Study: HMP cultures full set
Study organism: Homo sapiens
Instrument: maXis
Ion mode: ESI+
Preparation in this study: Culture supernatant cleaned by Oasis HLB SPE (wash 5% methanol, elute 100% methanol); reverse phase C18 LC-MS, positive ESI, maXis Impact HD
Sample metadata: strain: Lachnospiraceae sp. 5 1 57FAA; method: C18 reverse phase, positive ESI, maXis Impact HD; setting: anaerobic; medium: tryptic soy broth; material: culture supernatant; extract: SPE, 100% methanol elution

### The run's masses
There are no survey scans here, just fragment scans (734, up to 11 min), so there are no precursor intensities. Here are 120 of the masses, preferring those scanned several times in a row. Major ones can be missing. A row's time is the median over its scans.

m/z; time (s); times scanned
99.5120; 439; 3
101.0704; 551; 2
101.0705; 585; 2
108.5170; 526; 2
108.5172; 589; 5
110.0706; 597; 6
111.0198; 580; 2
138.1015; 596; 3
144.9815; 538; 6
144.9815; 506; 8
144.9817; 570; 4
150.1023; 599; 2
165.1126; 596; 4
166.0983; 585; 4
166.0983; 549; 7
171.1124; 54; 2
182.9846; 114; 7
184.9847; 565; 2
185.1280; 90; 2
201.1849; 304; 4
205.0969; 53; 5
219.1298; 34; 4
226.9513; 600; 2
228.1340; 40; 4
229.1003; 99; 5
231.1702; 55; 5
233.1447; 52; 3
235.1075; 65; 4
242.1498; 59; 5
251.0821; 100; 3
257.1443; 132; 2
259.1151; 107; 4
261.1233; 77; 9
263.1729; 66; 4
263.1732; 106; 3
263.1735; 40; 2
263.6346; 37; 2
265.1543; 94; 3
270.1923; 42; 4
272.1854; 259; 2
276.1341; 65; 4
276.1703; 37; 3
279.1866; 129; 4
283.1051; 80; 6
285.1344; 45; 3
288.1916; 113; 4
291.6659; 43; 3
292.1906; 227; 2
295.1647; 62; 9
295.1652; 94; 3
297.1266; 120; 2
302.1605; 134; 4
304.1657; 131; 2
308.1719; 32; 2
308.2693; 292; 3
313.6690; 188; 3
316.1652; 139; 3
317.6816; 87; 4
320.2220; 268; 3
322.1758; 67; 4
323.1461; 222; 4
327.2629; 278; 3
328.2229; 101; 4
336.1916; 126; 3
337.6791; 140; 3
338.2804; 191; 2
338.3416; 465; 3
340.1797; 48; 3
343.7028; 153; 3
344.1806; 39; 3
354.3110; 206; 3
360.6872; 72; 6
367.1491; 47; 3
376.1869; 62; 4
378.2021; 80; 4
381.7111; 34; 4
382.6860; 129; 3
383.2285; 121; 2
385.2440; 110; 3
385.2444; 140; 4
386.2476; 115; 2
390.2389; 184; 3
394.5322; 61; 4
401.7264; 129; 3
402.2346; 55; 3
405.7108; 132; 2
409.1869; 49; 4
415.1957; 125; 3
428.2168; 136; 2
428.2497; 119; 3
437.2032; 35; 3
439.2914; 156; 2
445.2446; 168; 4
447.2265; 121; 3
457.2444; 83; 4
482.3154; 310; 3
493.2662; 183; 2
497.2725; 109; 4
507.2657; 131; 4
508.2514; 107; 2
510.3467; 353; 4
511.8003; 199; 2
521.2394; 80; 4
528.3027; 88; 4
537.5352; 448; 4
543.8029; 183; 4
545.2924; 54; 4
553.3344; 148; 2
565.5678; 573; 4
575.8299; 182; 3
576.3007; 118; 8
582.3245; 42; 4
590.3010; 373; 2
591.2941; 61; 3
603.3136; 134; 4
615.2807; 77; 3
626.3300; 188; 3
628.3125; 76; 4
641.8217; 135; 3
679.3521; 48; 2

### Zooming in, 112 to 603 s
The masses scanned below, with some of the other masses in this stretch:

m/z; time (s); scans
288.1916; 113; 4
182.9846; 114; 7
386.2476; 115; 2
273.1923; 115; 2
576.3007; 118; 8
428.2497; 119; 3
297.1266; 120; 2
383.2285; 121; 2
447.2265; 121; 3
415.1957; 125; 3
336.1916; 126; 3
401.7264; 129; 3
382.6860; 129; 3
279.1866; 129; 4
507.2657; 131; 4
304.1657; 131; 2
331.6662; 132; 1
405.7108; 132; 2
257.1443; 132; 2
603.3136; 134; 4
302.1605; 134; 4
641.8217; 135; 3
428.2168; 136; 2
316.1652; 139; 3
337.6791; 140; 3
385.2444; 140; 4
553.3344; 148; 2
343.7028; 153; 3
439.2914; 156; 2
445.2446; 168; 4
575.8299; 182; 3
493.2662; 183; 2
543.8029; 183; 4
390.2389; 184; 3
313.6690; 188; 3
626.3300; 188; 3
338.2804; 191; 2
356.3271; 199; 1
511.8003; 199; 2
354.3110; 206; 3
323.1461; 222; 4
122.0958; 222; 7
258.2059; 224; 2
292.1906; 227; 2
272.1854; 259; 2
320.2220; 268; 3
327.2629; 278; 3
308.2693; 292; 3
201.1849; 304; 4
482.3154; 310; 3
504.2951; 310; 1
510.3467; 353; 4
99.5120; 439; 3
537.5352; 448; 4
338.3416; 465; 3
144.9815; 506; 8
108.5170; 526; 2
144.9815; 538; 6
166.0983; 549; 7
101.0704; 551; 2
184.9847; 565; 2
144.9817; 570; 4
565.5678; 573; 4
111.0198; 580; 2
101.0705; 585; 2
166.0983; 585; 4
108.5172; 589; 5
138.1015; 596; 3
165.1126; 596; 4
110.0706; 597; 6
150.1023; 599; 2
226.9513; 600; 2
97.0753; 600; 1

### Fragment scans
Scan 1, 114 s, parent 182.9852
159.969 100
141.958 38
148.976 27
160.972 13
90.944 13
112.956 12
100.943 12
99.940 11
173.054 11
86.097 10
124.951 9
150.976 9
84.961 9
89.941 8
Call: Reads as inorganic or metal-containing ion. This scan alone may not settle the call.

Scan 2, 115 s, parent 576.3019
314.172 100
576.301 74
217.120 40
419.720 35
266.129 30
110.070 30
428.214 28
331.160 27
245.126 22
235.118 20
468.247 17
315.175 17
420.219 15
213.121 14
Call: Best ion formula, uncertain: C28H42N5O8+. This scan alone may not settle the call.
Annotated peaks:
  576.301 = precursor
  420.219 = C26H30NO4+
  331.160 = C13H23N4O6+
  266.129 = C16H16N3O+
  213.121 = C8H15N5O2+•
  110.070 = C5H8N3+

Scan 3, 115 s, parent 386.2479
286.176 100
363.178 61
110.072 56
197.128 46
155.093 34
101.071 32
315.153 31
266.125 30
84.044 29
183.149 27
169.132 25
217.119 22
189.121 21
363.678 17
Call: Best ion formula, uncertain: C18H33N4O5+. The selected precursor is its M+1 isotope peak.

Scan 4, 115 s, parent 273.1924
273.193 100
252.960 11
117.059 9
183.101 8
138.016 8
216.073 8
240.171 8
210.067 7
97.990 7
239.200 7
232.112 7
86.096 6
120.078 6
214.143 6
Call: Ion formula C12H25N4O3+; adduct and structure open. This scan alone may not settle the call.

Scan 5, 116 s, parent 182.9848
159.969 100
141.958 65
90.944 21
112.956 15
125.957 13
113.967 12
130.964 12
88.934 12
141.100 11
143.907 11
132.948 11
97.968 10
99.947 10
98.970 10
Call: Reads as inorganic or metal-containing ion.

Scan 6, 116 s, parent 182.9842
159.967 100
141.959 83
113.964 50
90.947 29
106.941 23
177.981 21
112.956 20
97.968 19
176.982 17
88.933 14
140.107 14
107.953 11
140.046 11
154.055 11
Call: Reads as inorganic or metal-containing ion.

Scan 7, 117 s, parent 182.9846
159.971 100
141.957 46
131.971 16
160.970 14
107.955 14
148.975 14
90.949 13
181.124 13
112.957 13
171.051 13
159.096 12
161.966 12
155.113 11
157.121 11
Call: Reads as inorganic or metal-containing ion. This scan alone may not settle the call.

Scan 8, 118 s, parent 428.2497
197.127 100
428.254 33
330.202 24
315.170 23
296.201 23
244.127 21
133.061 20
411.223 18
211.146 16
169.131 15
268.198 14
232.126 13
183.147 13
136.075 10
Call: Best ion formula, uncertain: C19H34N5O6+.
Structure candidates for C19H33N5O6 [M+H]+, most likely first:
  0.11 CC(C)C(NC(=O)C1CCCN1)C(=O)NC(C(=O)NC(CC(N)=O)C(=O)O)C(C)C (in silico)
  0.89 something else
Annotated peaks:
  428.254 = precursor
  411.223 = C19H31N4O6+ loss of NH3
  330.202 = C15H28N3O5+ loss of C4H6N2O
  315.170 = C18H23N2O3+
  296.201 = C18H24N4+•
  268.198 = C9H26N5O4+
  244.127 = C10H18N3O4+
  211.146 = C16H19+
  136.075 = C8H10NO+
  133.061 = C4H9N2O3+

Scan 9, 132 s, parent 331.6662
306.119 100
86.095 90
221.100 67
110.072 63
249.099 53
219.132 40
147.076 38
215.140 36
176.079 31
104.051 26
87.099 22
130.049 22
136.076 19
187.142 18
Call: By mass alone: 86.095 C5H12N+. Possible markers: 86.095 (leucine or isoleucine immonium). No formula scored well. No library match.

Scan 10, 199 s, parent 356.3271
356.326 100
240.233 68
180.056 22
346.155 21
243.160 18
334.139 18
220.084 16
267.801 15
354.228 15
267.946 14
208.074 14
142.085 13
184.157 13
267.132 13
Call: No formula scored well. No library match.

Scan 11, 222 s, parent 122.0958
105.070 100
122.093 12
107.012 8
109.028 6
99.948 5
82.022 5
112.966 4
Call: Ion formula C8H12N+; adduct and structure open. This scan alone may not settle the call.
Annotated peaks:
  105.070 = C8H9+ loss of NH3

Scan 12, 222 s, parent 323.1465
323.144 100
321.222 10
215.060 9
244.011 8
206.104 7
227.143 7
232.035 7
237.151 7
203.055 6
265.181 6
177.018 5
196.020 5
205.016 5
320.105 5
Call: Best ion formula, uncertain: C15H24NaO6+. Another ion of the same compound would help confirm this.

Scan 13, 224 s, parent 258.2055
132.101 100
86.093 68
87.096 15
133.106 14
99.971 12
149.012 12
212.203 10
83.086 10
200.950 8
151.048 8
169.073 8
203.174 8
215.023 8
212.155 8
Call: Ion formula C14H28NO3+; adduct and structure open. This scan alone may not settle the call. Some main peaks are unassigned, so the spectrum may be mixed.

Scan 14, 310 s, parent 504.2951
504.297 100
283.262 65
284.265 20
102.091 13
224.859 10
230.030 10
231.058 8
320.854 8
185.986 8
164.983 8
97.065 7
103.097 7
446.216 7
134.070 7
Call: By mass alone: 103.097 C3H11N4+. No formula scored well. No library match.

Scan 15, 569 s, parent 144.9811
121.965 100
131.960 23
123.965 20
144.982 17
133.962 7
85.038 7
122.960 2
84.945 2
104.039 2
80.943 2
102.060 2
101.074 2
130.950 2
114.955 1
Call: Reads as inorganic or metal-containing ion.

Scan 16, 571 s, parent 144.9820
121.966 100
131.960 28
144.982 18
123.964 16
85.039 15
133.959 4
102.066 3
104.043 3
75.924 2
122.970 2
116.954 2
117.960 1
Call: Reads as inorganic or metal-containing ion.

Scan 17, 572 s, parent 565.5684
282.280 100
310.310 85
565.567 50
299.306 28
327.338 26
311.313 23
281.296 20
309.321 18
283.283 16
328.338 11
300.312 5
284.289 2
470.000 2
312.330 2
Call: Likely N-[2-(hexadecanoylamino)ethyl]octadecanamide, CCCCCCCCCCCCCCCCCC(=O)NCCNC(=O)CCCCCCCCCCCCCCC or a close isomer (C36H72N2O2, [M+H]+). Class: Fatty Acyls.
Annotated peaks:
  565.567 = precursor
  327.338 = C20H43N2O+
  310.310 = C20H40NO+
  299.306 = C18H39N2O+
  282.280 = C18H36NO+
  281.296 = C18H37N2+

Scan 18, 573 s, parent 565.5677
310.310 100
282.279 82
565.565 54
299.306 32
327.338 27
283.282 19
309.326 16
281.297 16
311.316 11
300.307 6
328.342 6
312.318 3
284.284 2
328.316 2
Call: Likely N-[2-(hexadecanoylamino)ethyl]octadecanamide, CCCCCCCCCCCCCCCCCC(=O)NCCNC(=O)CCCCCCCCCCCCCCC or a close isomer (C36H72N2O2, [M+H]+). Class: Fatty Acyls.
Annotated peaks:
  565.565 = precursor
  327.338 = C20H43N2O+
  310.310 = C20H40NO+
  309.326 = C20H41N2+
  299.306 = C18H39N2O+
  282.279 = C18H36NO+

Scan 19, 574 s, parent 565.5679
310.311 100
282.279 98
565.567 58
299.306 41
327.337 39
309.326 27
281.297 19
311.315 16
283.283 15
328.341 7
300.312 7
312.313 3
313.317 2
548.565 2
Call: Likely N-[2-(hexadecanoylamino)ethyl]octadecanamide, CCCCCCCCCCCCCCCCCC(=O)NCCNC(=O)CCCCCCCCCCCCCCC or a close isomer (C36H72N2O2, [M+H]+). Class: Fatty Acyls.
Annotated peaks:
  565.567 = precursor
  327.337 = C20H43N2O+
  310.311 = C20H40NO+
  309.326 = C20H41N2+
  299.306 = C18H39N2O+
  282.279 = C18H36NO+

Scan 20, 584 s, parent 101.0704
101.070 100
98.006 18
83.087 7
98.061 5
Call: Best ion formula, uncertain: C4H9N2O+.

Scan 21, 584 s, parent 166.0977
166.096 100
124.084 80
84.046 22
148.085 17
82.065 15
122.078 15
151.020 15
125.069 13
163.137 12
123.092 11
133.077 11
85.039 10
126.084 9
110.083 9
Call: Ion formula C8H12N3O+; adduct and structure open. This scan alone may not settle the call.

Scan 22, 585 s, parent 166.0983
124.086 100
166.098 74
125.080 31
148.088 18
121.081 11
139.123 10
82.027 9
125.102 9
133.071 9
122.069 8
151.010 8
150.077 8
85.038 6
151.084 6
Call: Best ion formula, uncertain: C8H12N3O+. This scan alone may not settle the call.
Structure candidates for C8H11N3O [M+H]+, most likely first:
  0.06 N-(2,5-dimethylpyrimidin-4-yl)acetamide, CC(=O)Nc1nc(C)ncc1C (in silico)
  0.03 CC(=O)Nc1cnc(C)nc1C (in silico)
  0.03 CC(=O)Nc1nc(C)cnc1C (in silico)
  0.88 something else
Annotated peaks:
  166.098 = precursor
  124.086 = C6H10N3+ loss of C2H2O
  85.038 = C3H5N2O+ loss of C5H7N

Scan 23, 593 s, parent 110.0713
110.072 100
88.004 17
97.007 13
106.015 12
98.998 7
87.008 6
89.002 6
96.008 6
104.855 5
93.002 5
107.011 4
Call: Ion C5H8N3+, likely [M+H]+ of C5H7N3; structure open.

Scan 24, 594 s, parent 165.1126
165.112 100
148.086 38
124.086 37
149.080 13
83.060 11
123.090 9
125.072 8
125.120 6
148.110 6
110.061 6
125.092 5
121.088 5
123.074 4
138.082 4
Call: Ion formula C8H13N4+; adduct and structure open. This scan alone may not settle the call.
Annotated peaks:
  165.112 = precursor
  148.086 = C8H10N3+ loss of NH3
  124.086 = C6H10N3+ loss of C2H3N
  123.090 = C7H11N2+ loss of CH2N2
  83.060 = C4H7N2+ loss of C4H6N2

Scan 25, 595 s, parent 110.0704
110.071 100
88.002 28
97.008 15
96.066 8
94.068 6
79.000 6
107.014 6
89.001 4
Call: Ion formula C5H8N3+; adduct and structure open. This scan alone may not settle the call.

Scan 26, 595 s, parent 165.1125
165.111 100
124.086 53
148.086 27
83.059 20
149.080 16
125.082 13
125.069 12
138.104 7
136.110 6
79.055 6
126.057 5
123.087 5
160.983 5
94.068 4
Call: Losses from the precursor: NH3 to 148.086. Tentative formulas, best first: C8H13N4+ 0.87. Assuming C8H13N4+: fragment formulas: 148.086 C8H10N3+, 125.082 C5H9N4+, 124.086 C6H10N3+, 83.059 C4H7N2+, 79.055 C6H7+. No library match.

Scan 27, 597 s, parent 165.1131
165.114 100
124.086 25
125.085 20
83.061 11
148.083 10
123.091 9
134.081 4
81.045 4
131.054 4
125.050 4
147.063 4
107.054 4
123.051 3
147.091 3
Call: Best ion formula, uncertain: C8H13N4+. This scan alone may not settle the call.

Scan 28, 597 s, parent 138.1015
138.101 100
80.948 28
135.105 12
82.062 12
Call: Best ion formula, uncertain: C7H12N3+. This scan alone may not settle the call.

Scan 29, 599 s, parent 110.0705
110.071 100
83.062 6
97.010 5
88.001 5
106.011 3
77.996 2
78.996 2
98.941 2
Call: Ion C5H8N3+, likely [M+H]+ of C5H7N3; structure open.

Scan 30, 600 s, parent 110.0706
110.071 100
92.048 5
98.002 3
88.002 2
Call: Best ion formula, uncertain: C5H8N3+.

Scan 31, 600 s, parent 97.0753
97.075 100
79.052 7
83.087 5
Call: Best ion formula, uncertain: C5H9N2+. May be an in-source fragment.

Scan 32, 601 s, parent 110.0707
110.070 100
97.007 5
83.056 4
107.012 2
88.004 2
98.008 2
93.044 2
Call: Ion formula C5H8N3+; adduct and structure open. This scan alone may not settle the call.

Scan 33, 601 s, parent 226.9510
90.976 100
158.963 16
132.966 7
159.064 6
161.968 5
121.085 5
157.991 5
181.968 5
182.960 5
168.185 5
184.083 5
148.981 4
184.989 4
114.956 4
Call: Reads as salt cluster ion. This scan alone may not settle the call.

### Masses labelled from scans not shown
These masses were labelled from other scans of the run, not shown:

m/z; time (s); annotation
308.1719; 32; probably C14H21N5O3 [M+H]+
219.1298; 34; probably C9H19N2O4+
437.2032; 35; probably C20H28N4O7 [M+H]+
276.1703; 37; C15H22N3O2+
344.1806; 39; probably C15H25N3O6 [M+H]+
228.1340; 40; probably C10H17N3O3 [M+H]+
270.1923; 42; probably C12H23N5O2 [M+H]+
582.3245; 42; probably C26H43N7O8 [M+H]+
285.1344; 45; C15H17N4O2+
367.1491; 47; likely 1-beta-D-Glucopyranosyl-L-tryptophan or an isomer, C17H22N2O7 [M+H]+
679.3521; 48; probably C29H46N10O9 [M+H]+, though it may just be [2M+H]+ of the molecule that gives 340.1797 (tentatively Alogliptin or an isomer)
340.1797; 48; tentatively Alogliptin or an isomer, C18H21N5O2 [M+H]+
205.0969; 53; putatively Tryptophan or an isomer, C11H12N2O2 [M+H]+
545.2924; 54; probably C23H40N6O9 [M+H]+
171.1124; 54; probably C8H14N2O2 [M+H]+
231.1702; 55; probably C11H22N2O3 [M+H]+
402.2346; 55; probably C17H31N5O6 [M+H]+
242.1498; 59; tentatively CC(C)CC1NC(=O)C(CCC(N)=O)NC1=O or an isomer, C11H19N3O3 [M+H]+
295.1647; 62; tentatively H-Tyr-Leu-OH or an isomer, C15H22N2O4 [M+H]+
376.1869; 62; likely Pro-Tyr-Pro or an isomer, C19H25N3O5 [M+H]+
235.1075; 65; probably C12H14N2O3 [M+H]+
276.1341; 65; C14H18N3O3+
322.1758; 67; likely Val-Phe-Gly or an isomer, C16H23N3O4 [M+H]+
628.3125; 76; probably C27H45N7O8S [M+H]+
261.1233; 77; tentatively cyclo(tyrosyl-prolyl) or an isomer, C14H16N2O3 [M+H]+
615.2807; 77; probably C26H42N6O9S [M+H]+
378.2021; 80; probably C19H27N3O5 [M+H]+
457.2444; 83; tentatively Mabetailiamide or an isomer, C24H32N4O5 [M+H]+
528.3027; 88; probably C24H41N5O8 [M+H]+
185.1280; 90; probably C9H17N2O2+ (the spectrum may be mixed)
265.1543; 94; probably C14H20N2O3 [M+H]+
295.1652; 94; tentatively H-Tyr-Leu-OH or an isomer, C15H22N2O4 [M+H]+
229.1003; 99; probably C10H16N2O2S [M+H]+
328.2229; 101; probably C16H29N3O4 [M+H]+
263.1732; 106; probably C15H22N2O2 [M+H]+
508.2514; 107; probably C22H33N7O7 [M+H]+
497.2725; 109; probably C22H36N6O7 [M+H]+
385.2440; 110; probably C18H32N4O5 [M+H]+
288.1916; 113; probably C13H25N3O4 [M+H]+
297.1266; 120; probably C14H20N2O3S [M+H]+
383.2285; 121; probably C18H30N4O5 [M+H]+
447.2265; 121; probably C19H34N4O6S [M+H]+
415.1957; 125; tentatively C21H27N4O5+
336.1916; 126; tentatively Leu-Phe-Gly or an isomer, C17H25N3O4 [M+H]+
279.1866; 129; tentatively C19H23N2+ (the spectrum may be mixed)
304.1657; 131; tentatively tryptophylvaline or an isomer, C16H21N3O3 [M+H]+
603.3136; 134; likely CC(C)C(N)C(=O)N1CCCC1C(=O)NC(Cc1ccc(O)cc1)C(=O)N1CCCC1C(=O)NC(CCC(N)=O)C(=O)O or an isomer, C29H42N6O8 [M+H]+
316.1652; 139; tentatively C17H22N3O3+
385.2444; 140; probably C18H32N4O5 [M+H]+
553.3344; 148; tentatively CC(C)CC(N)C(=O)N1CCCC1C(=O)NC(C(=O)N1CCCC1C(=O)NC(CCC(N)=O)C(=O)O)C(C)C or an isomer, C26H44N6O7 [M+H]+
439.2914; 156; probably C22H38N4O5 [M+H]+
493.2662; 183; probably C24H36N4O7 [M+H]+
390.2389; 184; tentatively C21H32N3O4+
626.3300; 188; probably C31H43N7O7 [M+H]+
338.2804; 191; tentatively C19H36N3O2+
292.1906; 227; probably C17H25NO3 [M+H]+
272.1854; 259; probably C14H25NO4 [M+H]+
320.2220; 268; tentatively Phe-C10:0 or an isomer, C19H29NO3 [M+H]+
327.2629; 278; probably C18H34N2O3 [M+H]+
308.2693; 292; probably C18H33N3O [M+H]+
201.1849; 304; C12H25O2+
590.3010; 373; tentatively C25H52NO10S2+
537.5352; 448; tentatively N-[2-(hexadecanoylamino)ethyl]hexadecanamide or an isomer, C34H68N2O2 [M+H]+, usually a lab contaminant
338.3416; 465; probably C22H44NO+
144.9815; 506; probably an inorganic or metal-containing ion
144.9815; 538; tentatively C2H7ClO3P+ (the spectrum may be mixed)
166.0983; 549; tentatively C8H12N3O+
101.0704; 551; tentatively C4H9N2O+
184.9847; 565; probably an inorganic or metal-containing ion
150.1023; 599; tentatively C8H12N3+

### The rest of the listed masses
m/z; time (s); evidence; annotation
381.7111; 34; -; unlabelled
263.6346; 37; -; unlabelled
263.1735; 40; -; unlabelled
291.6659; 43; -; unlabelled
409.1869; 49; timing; probably [2M+H]+ of the molecule that gives 205.0969 (putatively Tryptophan or an isomer)
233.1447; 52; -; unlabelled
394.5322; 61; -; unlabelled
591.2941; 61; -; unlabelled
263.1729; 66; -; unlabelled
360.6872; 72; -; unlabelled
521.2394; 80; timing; probably [2M+H]+ of the molecule that gives 261.1233 (tentatively cyclo(tyrosyl-prolyl) or an isomer)
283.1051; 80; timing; probably [M+Na]+ of the molecule that gives 261.1233 (tentatively cyclo(tyrosyl-prolyl) or an isomer)
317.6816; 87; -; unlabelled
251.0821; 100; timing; probably [M+Na]+ of the molecule that gives 229.1003 (C10H16N2O2S)
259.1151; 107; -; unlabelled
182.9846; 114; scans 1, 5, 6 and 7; probably an inorganic or metal-containing ion
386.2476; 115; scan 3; perhaps an isotope peak of C18H33N4O5+
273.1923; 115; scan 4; probably C12H25N4O3+
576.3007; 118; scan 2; tentatively C28H42N5O8+
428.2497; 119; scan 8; tentatively C19H34N5O6+
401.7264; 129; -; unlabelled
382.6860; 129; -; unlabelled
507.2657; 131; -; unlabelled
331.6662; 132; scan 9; unlabelled
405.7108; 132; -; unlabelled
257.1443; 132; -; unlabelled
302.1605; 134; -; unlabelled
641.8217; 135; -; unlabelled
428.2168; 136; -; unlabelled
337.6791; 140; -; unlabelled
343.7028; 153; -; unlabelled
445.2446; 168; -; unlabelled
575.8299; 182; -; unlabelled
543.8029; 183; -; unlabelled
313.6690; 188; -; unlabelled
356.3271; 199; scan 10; unlabelled
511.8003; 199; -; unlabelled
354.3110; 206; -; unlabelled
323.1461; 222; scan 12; tentatively C15H24NaO6+
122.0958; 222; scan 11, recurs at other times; probably C8H12N+ (perhaps background, or a peak's tail)
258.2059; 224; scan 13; probably C14H28NO3+ (the spectrum may be mixed)
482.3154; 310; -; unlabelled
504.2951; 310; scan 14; unlabelled
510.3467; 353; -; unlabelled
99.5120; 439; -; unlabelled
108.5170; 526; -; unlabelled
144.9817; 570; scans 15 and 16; probably an inorganic or metal-containing ion
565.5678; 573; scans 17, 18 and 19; likely N-[2-(hexadecanoylamino)ethyl]octadecanamide or an isomer, C36H72N2O2 [M+H]+, usually a lab contaminant
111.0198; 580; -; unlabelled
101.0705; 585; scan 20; tentatively C4H9N2O+
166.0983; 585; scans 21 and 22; probably C8H12N3O+
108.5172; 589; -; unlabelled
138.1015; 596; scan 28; tentatively C7H12N3+
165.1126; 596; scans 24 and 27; probably C8H13N4+
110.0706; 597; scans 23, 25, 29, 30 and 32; probably C5H7N3 [M+H]+
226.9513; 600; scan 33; probably a salt cluster ion
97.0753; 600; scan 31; tentatively C5H9N2+

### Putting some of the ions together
- At 53 s, 2 masses probably come from one molecule, putatively Tryptophan or an isomer (C11H12N2O2): 205.0969 [M+H]+ and 409.1869 [2M+H]+.
- At 77 s, 3 masses probably come from one molecule, tentatively cyclo(tyrosyl-prolyl) or an isomer (C14H16N2O3): 261.1233 [M+H]+, 283.1051 [M+Na]+ and 521.2394 [2M+H]+.
- At 99 s, 2 masses probably come from one molecule, C10H16N2O2S: 229.1003 [M+H]+ and 251.0821 [M+Na]+.